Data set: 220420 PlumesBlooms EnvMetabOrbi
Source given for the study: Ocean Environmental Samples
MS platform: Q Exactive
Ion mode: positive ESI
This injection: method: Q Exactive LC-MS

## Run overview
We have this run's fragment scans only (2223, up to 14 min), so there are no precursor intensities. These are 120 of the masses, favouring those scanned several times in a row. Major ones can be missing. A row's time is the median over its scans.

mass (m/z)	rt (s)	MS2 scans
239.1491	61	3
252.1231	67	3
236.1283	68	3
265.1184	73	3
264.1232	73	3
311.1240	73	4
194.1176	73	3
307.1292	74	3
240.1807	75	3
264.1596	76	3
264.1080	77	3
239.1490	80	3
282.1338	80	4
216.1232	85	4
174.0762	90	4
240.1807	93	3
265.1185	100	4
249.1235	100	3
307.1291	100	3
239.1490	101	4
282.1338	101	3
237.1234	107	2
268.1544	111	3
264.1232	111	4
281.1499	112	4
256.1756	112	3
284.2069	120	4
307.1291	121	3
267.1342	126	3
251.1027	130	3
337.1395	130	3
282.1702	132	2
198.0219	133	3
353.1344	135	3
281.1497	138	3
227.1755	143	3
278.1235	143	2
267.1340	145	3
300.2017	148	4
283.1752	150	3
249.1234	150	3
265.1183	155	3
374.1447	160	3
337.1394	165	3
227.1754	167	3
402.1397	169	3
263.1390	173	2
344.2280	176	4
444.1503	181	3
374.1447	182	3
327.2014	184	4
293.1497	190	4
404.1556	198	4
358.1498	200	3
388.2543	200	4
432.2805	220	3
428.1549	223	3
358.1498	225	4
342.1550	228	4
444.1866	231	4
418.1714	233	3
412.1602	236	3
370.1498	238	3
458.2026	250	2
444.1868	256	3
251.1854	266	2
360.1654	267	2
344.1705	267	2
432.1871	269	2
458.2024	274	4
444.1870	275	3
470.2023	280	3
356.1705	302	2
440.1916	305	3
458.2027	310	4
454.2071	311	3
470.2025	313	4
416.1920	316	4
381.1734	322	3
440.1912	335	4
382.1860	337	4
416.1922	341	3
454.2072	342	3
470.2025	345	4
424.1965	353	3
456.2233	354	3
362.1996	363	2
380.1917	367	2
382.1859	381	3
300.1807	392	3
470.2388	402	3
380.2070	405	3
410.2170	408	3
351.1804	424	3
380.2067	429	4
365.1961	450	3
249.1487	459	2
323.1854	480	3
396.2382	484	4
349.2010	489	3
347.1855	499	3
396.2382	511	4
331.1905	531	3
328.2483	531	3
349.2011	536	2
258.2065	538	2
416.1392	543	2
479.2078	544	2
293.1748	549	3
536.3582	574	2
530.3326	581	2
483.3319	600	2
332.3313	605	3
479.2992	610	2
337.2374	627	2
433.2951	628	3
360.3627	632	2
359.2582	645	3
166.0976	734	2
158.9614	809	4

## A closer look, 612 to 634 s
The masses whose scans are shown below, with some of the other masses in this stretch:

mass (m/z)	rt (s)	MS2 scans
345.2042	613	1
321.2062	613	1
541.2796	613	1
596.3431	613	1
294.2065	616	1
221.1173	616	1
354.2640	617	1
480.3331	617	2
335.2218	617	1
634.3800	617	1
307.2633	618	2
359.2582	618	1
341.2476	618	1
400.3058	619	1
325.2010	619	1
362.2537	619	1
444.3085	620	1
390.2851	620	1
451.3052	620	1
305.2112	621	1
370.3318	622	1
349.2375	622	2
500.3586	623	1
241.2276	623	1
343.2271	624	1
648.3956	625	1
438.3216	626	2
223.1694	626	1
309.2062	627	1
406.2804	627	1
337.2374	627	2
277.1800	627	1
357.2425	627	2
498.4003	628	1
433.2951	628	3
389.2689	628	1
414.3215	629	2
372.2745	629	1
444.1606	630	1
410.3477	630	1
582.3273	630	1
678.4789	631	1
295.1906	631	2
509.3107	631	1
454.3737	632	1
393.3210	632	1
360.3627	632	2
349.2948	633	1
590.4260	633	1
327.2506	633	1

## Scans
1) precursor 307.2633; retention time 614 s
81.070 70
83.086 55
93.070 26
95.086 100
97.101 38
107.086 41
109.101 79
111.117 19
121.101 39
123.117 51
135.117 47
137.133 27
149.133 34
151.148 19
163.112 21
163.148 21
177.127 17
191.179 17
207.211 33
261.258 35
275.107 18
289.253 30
Ion C20H35O2+, likely [M+H]+ of C20H34O2; structure open. Confidence 0.79.
Fragment ions: m/z 289.253 C20H33O+ (loss of H2O) | m/z 261.258 C19H33+ (loss of CH2O2) | m/z 207.211 C15H27+ | m/z 191.179 C14H23+ | m/z 177.127 C12H17O+ | m/z 163.148 C12H19+ | m/z 163.112 C11H15O+ | m/z 151.148 C11H19+ | m/z 149.133 C11H17+ | m/z 137.133 C10H17+ | m/z 135.117 C10H15+ | m/z 123.117 C9H15+ | m/z 111.117 C8H15+ | m/z 109.101 C8H13+ | m/z 107.086 C8H11+ | m/z 97.101 C7H13+ | m/z 95.086 C7H11+ | m/z 93.070 C7H9+ | m/z 83.086 C6H11+ | m/z 81.070 C6H9+

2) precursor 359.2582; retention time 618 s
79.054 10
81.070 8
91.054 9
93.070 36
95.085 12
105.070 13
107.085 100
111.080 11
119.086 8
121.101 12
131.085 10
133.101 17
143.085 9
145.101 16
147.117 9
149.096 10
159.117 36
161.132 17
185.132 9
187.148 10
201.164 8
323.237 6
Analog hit: Bufalin | CC12CCC(O)CC1CCC1C2CCC2(C)C(c3ccc(=O)oc3)CCC12O | [M+H]+ | delta -27.9949 | -CO. 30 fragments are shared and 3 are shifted. So [M+H]+ of C23H34O3. The formula is firmer than the structure.
Fragment ions: m/z 323.237 C23H31O+ (loss of 2 H2O) | m/z 187.148 C14H19+ | m/z 185.132 C14H17+ | m/z 161.132 C12H17+ | m/z 147.117 C11H15+ | m/z 143.085 C11H11+ | m/z 131.085 C10H11+ | m/z 119.086 C9H11+ | m/z 107.085 C8H11+ | m/z 105.070 C8H9+ | m/z 95.085 C7H11+ | m/z 93.070 C7H9+ | m/z 91.054 C7H7+ | m/z 81.070 C6H9+ | m/z 79.054 C6H7+

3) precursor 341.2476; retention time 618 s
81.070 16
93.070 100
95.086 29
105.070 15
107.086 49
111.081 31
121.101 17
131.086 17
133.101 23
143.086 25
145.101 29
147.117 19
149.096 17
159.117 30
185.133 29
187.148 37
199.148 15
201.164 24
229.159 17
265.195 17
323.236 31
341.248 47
Elutes with scan 2, and together they fit one molecule, C23H34O3, as [M+H]+ there and [M+H-H2O]+ here. The ion is then C23H33O2+.
Fragment ions: m/z 341.248 C23H33O2+ precursor | m/z 323.236 C23H31O+ (loss of H2O) | m/z 265.195 C20H25+ (loss of C3H8O2) | m/z 229.159 C16H21O+ | m/z 201.164 C15H21+ | m/z 199.148 C15H19+ | m/z 187.148 C14H19+ | m/z 185.133 C14H17+ | m/z 149.096 C10H13O+ | m/z 147.117 C11H15+ | m/z 143.086 C11H11+ | m/z 131.086 C10H11+ | m/z 111.081 C7H11O+ | m/z 107.086 C8H11+ | m/z 105.070 C8H9+ | m/z 95.086 C7H11+ | m/z 93.070 C7H9+ | m/z 81.070 C6H9+

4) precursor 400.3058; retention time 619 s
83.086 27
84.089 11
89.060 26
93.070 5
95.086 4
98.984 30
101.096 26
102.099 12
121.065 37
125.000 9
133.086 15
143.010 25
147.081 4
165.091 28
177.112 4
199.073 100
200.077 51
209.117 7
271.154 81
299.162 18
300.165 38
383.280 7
Ion C22H42NO5+, likely [M+NH4]+ of C22H38O5; structure open.

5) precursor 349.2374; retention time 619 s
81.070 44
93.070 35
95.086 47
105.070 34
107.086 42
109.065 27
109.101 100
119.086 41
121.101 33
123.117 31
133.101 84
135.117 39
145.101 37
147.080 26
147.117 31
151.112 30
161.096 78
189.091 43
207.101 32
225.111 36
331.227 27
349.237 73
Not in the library, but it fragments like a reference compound (CC(=O)OCC(=CC(=O)O)CCC1=C(C)CC(=O)C2C(C)(C)CCCC12C) offset by -27.9949 = -CO. 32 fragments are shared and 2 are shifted. Ion C21H33O4+, neutral C21H32O4. The formula is firmer than the structure.
Fragment ions: m/z 349.237 C21H33O4+ precursor | m/z 189.091 C12H13O2+ | m/z 161.096 C11H13O+ | m/z 147.117 C11H15+ | m/z 147.080 C10H11O+ | m/z 135.117 C10H15+ | m/z 123.117 C9H15+ | m/z 119.086 C9H11+ | m/z 109.101 C8H13+ | m/z 109.065 C7H9O+ | m/z 107.086 C8H11+ | m/z 105.070 C8H9+ | m/z 95.086 C7H11+ | m/z 93.070 C7H9+ | m/z 81.070 C6H9+

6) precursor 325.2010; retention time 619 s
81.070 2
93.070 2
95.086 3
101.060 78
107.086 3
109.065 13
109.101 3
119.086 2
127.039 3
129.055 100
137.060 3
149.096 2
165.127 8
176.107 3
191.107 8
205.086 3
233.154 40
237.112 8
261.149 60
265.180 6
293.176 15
Ion C18H29O5+, likely [M+H]+ of C18H28O5; structure open. Confidence 0.90.
Fragment ions: m/z 293.176 C17H25O4+ (loss of CH4O) | m/z 265.180 C16H25O3+ (loss of C2H4O2) | m/z 261.149 C16H21O3+ | m/z 237.112 C13H17O4+ (loss of C5H12O) | m/z 233.154 C15H21O2+ (loss of C3H8O3) | m/z 191.107 C12H15O2+ | m/z 165.127 C11H17O+ | m/z 129.055 C6H9O3+ | m/z 109.065 C7H9O+ | m/z 101.060 C5H9O2+

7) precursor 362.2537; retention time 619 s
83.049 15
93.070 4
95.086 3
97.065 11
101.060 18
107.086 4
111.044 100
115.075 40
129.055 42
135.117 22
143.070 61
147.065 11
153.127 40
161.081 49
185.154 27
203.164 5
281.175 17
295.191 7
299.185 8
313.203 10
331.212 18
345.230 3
Composition C18H36NO6+; not identified further. Confidence 1.00. Likely class: Fatty Acyls.
Fragment ions: m/z 331.212 C17H31O6+ (loss of CH5N) | m/z 299.185 C16H27O5+ | m/z 295.191 C17H27O4+ | m/z 281.175 C16H25O4+ | m/z 203.164 C11H23O3+ | m/z 185.154 C11H21O2+ | m/z 161.081 C7H13O4+ | m/z 153.127 C10H17O+ | m/z 147.065 C6H11O4+ | m/z 143.070 C7H11O3+ | m/z 135.117 C10H15+ | m/z 129.055 C6H9O3+ | m/z 115.075 C6H11O2+ | m/z 111.044 C6H7O2+ | m/z 107.086 C8H11+ | m/z 101.060 C5H9O2+ | m/z 97.065 C6H9O+ | m/z 83.049 C5H7O+

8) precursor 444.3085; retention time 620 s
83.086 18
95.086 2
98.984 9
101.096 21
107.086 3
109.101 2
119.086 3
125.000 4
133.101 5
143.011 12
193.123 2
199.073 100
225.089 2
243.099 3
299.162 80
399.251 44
Ion C20H47NO7P+, likely [M+NH4]+ of C20H43O7P; structure open. Confidence 0.83.
Chance of each structure for C20H43O7P [M+NH4]+: 10% CCCCCCOCCOP(=O)(OCCOCCCC)OCCOCCCC (in silico) | 90% other
Fragment ions: m/z 399.251 C18H40O7P+ (loss of C2H7N) | m/z 299.162 C12H28O6P+ | m/z 199.073 C6H16O5P+ | m/z 143.011 C2H8O5P+ | m/z 101.096 C6H13O+ | m/z 98.984 H4O4P+ | m/z 83.086 C6H11+

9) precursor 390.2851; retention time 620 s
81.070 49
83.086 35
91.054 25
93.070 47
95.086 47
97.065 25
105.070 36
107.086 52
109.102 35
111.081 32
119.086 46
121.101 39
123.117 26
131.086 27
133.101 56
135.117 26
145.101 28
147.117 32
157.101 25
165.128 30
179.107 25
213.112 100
Ion C20H40NO6+, likely [M+NH4]+ of C20H36O6; structure open. Confidence 0.78.
Fragment ions: m/z 213.112 C11H17O4+ | m/z 179.107 C11H15O2+ | m/z 165.128 C11H17O+ | m/z 157.101 C12H13+ | m/z 147.117 C11H15+ | m/z 135.117 C10H15+ | m/z 131.086 C10H11+ | m/z 123.117 C9H15+ | m/z 119.086 C9H11+ | m/z 111.081 C7H11O+ | m/z 109.102 C8H13+ | m/z 107.086 C8H11+ | m/z 105.070 C8H9+ | m/z 97.065 C6H9O+ | m/z 95.086 C7H11+ | m/z 93.070 C7H9+ | m/z 91.054 C7H7+ | m/z 83.086 C6H11+ | m/z 81.070 C6H9+

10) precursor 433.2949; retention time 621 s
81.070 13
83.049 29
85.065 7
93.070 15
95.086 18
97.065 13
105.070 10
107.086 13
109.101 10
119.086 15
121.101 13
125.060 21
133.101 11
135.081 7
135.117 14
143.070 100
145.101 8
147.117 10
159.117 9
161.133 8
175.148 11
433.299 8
Composition C26H41O5+; not identified further. Confidence 1.00.
Fragment ions: m/z 433.299 C26H41O5+ precursor | m/z 175.148 C13H19+ | m/z 161.133 C12H17+ | m/z 147.117 C11H15+ | m/z 143.070 C7H11O3+ | m/z 135.117 C10H15+ | m/z 125.060 C7H9O2+ | m/z 119.086 C9H11+ | m/z 109.101 C8H13+ | m/z 107.086 C8H11+ | m/z 105.070 C8H9+ | m/z 97.065 C6H9O+ | m/z 95.086 C7H11+ | m/z 93.070 C7H9+ | m/z 85.065 C5H9O+ | m/z 83.049 C5H7O+ | m/z 81.070 C6H9+

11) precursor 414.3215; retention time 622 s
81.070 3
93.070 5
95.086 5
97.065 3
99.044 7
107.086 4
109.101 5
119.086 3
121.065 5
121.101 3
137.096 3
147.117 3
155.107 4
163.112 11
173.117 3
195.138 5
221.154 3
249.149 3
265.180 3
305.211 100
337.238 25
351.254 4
Composition C23H44NO5+; not identified further. A better scan would help confirm this. Some main peaks are unassigned, so the spectrum may be mixed.

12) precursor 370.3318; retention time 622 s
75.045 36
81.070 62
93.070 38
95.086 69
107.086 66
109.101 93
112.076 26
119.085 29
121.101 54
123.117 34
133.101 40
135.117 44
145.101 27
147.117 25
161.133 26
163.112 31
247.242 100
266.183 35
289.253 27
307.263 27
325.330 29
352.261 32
Composition C22H44NO3+; not identified further. A better scan would help confirm this. Confidence 0.95.
Fragment ions: m/z 307.263 C20H35O2+ | m/z 289.253 C20H33O+ | m/z 163.112 C11H15O+ | m/z 161.133 C12H17+ | m/z 147.117 C11H15+ | m/z 135.117 C10H15+ | m/z 123.117 C9H15+ | m/z 119.085 C9H11+ | m/z 112.076 C6H10NO+ | m/z 109.101 C8H13+ | m/z 107.086 C8H11+ | m/z 95.086 C7H11+ | m/z 93.070 C7H9+ | m/z 81.070 C6H9+ | m/z 75.045 C3H7O2+

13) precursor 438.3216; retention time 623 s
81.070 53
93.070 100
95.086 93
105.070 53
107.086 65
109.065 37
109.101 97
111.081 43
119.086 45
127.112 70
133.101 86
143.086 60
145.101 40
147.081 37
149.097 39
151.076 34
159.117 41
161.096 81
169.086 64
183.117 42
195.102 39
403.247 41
Tentative composition C25H44NO5+. Confidence 0.89.
Fragment ions: m/z 195.102 C11H15O3+ | m/z 183.117 C14H15+ | m/z 169.086 C9H13O3+ | m/z 161.096 C11H13O+ | m/z 151.076 C9H11O2+ | m/z 149.097 C10H13O+ | m/z 147.081 C10H11O+ | m/z 143.086 C11H11+ | m/z 127.112 C8H15O+ | m/z 119.086 C9H11+ | m/z 111.081 C7H11O+ | m/z 109.101 C8H13+ | m/z 109.065 C7H9O+ | m/z 107.086 C8H11+ | m/z 105.070 C8H9+ | m/z 95.086 C7H11+ | m/z 93.070 C7H9+ | m/z 81.070 C6H9+

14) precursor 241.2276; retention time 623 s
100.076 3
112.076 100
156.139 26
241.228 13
Composition C14H29N2O+; not identified further. Confidence 0.99.
Chance of each structure for C14H28N2O [M+H]+: 30% N,N-dibutylpiperidine-1-carboxamide, CCCCN(CCCC)C(=O)N1CCCCC1 | 70% other
Fragment ions: m/z 241.228 C14H29N2O+ precursor | m/z 156.139 C9H18NO+ (loss of C5H11N) | m/z 112.076 C6H10NO+

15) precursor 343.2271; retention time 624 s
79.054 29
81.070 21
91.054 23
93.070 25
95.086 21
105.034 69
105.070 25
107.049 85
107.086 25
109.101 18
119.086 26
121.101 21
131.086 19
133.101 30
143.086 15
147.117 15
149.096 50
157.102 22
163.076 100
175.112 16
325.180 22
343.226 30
Composition C22H31O3+; not identified further. Confidence 0.99.
Fragment ions: m/z 343.226 C22H31O3+ precursor | m/z 175.112 C12H15O+ | m/z 163.076 C10H11O2+ | m/z 157.102 C12H13+ | m/z 149.096 C10H13O+ | m/z 147.117 C11H15+ | m/z 143.086 C11H11+ | m/z 131.086 C10H11+ | m/z 119.086 C9H11+ | m/z 109.101 C8H13+ | m/z 107.086 C8H11+ | m/z 107.049 C7H7O+ | m/z 105.070 C8H9+ | m/z 105.034 C7H5O+ | m/z 95.086 C7H11+ | m/z 93.070 C7H9+ | m/z 91.054 C7H7+ | m/z 81.070 C6H9+ | m/z 79.054 C6H7+

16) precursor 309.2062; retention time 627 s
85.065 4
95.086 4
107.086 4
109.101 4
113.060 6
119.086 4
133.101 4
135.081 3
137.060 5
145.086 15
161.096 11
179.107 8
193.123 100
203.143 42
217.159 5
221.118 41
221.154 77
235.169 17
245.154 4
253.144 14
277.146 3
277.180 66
Ion C18H29O4+, likely [M+H]+ of C18H28O4; structure open. Confidence 0.83.
Fragment ions: m/z 277.180 C17H25O3+ (loss of CH4O) | m/z 253.144 C14H21O4+ (loss of C4H8) | m/z 245.154 C16H21O2+ | m/z 235.169 C15H23O2+ (loss of C3H6O2) | m/z 221.154 C14H21O2+ (loss of C4H8O2) | m/z 221.118 C13H17O3+ (loss of C5H12O) | m/z 217.159 C15H21O+ (loss of C3H8O3) | m/z 203.143 C14H19O+ | m/z 193.123 C12H17O2+ | m/z 179.107 C11H15O2+ | m/z 161.096 C11H13O+ | m/z 137.060 C8H9O2+ | m/z 119.086 C9H11+ | m/z 113.060 C6H9O2+ | m/z 85.065 C5H9O+

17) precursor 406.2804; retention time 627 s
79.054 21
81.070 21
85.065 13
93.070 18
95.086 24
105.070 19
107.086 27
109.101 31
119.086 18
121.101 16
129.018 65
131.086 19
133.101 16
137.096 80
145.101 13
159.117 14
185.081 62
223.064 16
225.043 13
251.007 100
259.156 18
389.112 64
Ion C20H40NO7+, likely [M+NH4]+ of C20H36O7; structure open. Confidence 0.94.
Fragment ions: m/z 185.081 C9H13O4+ | m/z 137.096 C9H13O+ | m/z 131.086 C10H11+ | m/z 129.018 C5H5O4+ | m/z 119.086 C9H11+ | m/z 109.101 C8H13+ | m/z 107.086 C8H11+ | m/z 105.070 C8H9+ | m/z 95.086 C7H11+ | m/z 93.070 C7H9+ | m/z 85.065 C5H9O+ | m/z 81.070 C6H9+ | m/z 79.054 C6H7+

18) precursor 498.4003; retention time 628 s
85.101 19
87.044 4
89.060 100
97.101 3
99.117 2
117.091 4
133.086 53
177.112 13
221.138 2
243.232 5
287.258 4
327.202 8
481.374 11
Tentatively CCCCCCCCCCCOCCOCCOCCOCCOCCOCCOCCO or a related isomer (C25H52O8, [M+NH4]+). Confidence 0.56. Likely class: Organooxygen compounds.
Fragment ions: m/z 481.374 C25H53O8+ (loss of NH3) | m/z 327.202 C14H31O8+ | m/z 243.232 C15H31O2+ | m/z 177.112 C8H17O4+ | m/z 117.091 C6H13O2+ | m/z 89.060 C4H9O2+ | m/z 85.101 C6H13+

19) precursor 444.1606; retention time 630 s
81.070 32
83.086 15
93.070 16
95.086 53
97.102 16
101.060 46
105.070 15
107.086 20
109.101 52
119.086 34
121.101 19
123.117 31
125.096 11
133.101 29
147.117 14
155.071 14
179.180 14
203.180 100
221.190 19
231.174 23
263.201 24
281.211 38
Small ions: 155.071 C8H11O3+, 147.117 C11H15+, 125.096 C8H13O+, 123.117 C9H15+, 119.086 C9H11+, 109.101 C8H13+, 107.086 C8H11+, 105.070 C8H9+, 101.060 C5H9O2+, 97.102 C7H13+, 95.086 C7H11+, 93.070 C7H9+, 83.086 C6H11+, 81.070 C6H9+.

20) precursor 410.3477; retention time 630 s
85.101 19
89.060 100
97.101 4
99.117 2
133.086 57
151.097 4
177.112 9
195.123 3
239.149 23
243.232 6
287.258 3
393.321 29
Tentatively 2-[2-[2-[2-(2-undecoxyethoxy)ethoxy]ethoxy]ethoxy]ethanol, CCCCCCCCCCCOCCOCCOCCOCCOCCO or a related isomer (C21H44O6, [M+NH4]+). Confidence 0.66. Likely class: Organooxygen compounds.
Fragment ions: m/z 393.321 C21H45O6+ (loss of NH3) | m/z 239.149 C10H23O6+ | m/z 151.097 C6H15O4+ | m/z 85.101 C6H13+

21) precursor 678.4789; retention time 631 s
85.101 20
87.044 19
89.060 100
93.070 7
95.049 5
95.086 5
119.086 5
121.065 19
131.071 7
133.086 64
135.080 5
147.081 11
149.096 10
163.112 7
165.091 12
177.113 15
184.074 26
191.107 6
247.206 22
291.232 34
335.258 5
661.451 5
Tentatively CCCCCCCCCc1ccc(OCCOCCOCCOCCOCCOCCOCCOCCOCCOCCO)cc1 or a related isomer (C35H64O11, [M+NH4]+). Confidence 0.52.
Chance of each structure for C35H64O11 [M+NH4]+: 17% CCCCCCCCCc1ccc(OCCOCCOCCOCCOCCOCCOCCOCCOCCOCCO)cc1 | 14% CCCCCCC(C)(C)c1ccc(OCCOCCOCCOCCOCCOCCOCCOCCOCCOCCO)cc1 | 6% CC(C)CC(C)CC(C)c1ccc(OCCOCCOCCOCCOCCOCCOCCOCCOCCOCCO)cc1 | 63% other
Fragment ions: m/z 661.451 C35H65O11+ (loss of NH3) | m/z 335.258 C21H35O3+ | m/z 291.232 C19H31O2+ | m/z 247.206 C17H27O+ | m/z 191.107 C12H15O2+ | m/z 177.113 C8H17O4+ | m/z 165.091 C10H13O2+ | m/z 163.112 C11H15O+ | m/z 149.096 C10H13O+ | m/z 147.081 C10H11O+ | m/z 131.071 C6H11O3+ | m/z 121.065 C8H9O+ | m/z 119.086 C9H11+ | m/z 95.086 C7H11+ | m/z 95.049 C6H7O+ | m/z 93.070 C7H9+ | m/z 89.060 C4H9O2+ | m/z 87.044 C4H7O2+ | m/z 85.101 C6H13+

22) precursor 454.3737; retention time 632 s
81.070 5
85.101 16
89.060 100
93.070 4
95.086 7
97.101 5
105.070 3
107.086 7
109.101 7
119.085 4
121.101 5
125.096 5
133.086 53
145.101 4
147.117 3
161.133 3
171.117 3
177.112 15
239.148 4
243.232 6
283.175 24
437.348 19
Tentatively CCCCCCCCCCCOCCOCCOCCOCCOCCOCCO or a related isomer (C23H48O7, [M+NH4]+). Confidence 0.64. Likely class: Organooxygen compounds.
Fragment ions: m/z 437.348 C23H49O7+ (loss of NH3) | m/z 283.175 C12H27O7+ | m/z 243.232 C15H31O2+ | m/z 177.112 C8H17O4+ | m/z 125.096 C8H13O+ | m/z 109.101 C8H13+ | m/z 107.086 C8H11+ | m/z 97.101 C7H13+ | m/z 95.086 C7H11+ | m/z 89.060 C4H9O2+ | m/z 85.101 C6H13+ | m/z 81.070 C6H9+

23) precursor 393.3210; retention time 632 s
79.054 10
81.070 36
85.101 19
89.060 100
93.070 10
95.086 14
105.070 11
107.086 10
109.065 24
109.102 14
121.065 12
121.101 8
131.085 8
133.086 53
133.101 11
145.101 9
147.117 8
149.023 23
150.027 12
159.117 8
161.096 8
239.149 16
Comes out with scan 20, and together they fit one molecule, C21H44O6, as [M+NH4]+ there and [M+H]+ here. Tentatively 2-[2-[2-[2-(2-undecoxyethoxy)ethoxy]ethoxy]ethoxy]ethanol, CCCCCCCCCCCOCCOCCOCCOCCOCCO or a related isomer (C21H44O6, [M+H]+). Confidence 0.50. Likely class: Organooxygen compounds.
Chance of each structure for C21H44O6 [M+H]+: 37% 2-[2-[2-[2-(2-undecoxyethoxy)ethoxy]ethoxy]ethoxy]ethanol, CCCCCCCCCCCOCCOCCOCCOCCOCCO | 63% other
Fragment ions: m/z 239.149 C10H23O6+ | m/z 161.096 C11H13O+ | m/z 147.117 C11H15+ | m/z 131.085 C10H11+ | m/z 121.065 C8H9O+ | m/z 109.102 C8H13+ | m/z 109.065 C7H9O+ | m/z 107.086 C8H11+ | m/z 105.070 C8H9+ | m/z 95.086 C7H11+ | m/z 93.070 C7H9+ | m/z 85.101 C6H13+ | m/z 81.070 C6H9+ | m/z 79.054 C6H7+

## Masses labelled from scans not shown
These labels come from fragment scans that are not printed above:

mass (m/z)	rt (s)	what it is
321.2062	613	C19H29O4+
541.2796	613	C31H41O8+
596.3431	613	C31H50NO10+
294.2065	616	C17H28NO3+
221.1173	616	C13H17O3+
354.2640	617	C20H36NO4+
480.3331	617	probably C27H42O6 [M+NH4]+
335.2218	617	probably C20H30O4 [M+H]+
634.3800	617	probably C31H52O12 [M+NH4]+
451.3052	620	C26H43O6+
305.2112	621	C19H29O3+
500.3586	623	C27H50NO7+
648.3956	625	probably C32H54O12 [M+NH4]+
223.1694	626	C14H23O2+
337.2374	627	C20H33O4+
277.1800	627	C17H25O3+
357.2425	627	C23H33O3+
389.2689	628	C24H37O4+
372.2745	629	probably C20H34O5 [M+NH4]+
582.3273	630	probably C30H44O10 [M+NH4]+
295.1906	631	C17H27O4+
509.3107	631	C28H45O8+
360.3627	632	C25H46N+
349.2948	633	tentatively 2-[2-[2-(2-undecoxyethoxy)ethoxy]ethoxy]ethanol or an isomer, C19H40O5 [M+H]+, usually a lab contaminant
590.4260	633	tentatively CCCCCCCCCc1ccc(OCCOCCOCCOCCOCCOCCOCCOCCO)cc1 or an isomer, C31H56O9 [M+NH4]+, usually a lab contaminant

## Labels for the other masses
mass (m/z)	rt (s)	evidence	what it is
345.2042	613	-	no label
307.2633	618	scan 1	probably C20H34O2 [M+H]+
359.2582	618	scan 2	probably C23H34O3 [M+H]+
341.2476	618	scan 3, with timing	probably [M+H-H2O]+ of the molecule that gives 359.2582 (C23H34O3)
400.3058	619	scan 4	probably C22H38O5 [M+NH4]+
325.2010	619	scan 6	probably C18H28O5 [M+H]+
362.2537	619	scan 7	C18H36NO6+
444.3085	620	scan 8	probably C20H43O7P [M+NH4]+
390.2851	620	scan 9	probably C20H36O6 [M+NH4]+
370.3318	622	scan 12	probably C22H44NO3+
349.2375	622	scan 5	C21H33O4+
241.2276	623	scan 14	C14H29N2O+
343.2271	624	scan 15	C22H31O3+
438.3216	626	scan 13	tentatively C25H44NO5+
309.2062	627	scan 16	probably C18H28O4 [M+H]+
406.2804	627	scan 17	probably C20H36O7 [M+NH4]+
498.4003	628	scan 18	tentatively CCCCCCCCCCCOCCOCCOCCOCCOCCOCCOCCO or an isomer, C25H52O8 [M+NH4]+, usually a lab contaminant
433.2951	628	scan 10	C26H41O5+
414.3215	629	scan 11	probably C23H44NO5+ (the spectrum may be mixed), in a PEG-type series, so probably a contaminant
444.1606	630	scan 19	no label
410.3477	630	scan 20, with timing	probably [M+NH4]+ of the molecule that gives 393.3210 (C21H44O6), usually a lab contaminant
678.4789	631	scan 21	tentatively CCCCCCCCCc1ccc(OCCOCCOCCOCCOCCOCCOCCOCCOCCOCCO)cc1 or an isomer, C35H64O11 [M+NH4]+, usually a lab contaminant
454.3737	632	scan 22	tentatively CCCCCCCCCCCOCCOCCOCCOCCOCCOCCO or an isomer, C23H48O7 [M+NH4]+, usually a lab contaminant
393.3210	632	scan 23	tentatively 2-[2-[2-[2-(2-undecoxyethoxy)ethoxy]ethoxy]ethoxy]ethanol or an isomer, C21H44O6 [M+H]+, usually a lab contaminant
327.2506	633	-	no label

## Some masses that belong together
- At 618 s, 2 masses probably come from one molecule, C23H34O3: 359.2582 [M+H]+ and 341.2476 [M+H-H2O]+.
- At 632 s, 2 masses probably come from one molecule, tentatively 2-[2-[2-[2-(2-undecoxyethoxy)ethoxy]ethoxy]ethoxy]ethanol or an isomer (C21H44O6), usually a lab contaminant: 393.3210 [M+H]+ and 410.3477 [M+NH4]+.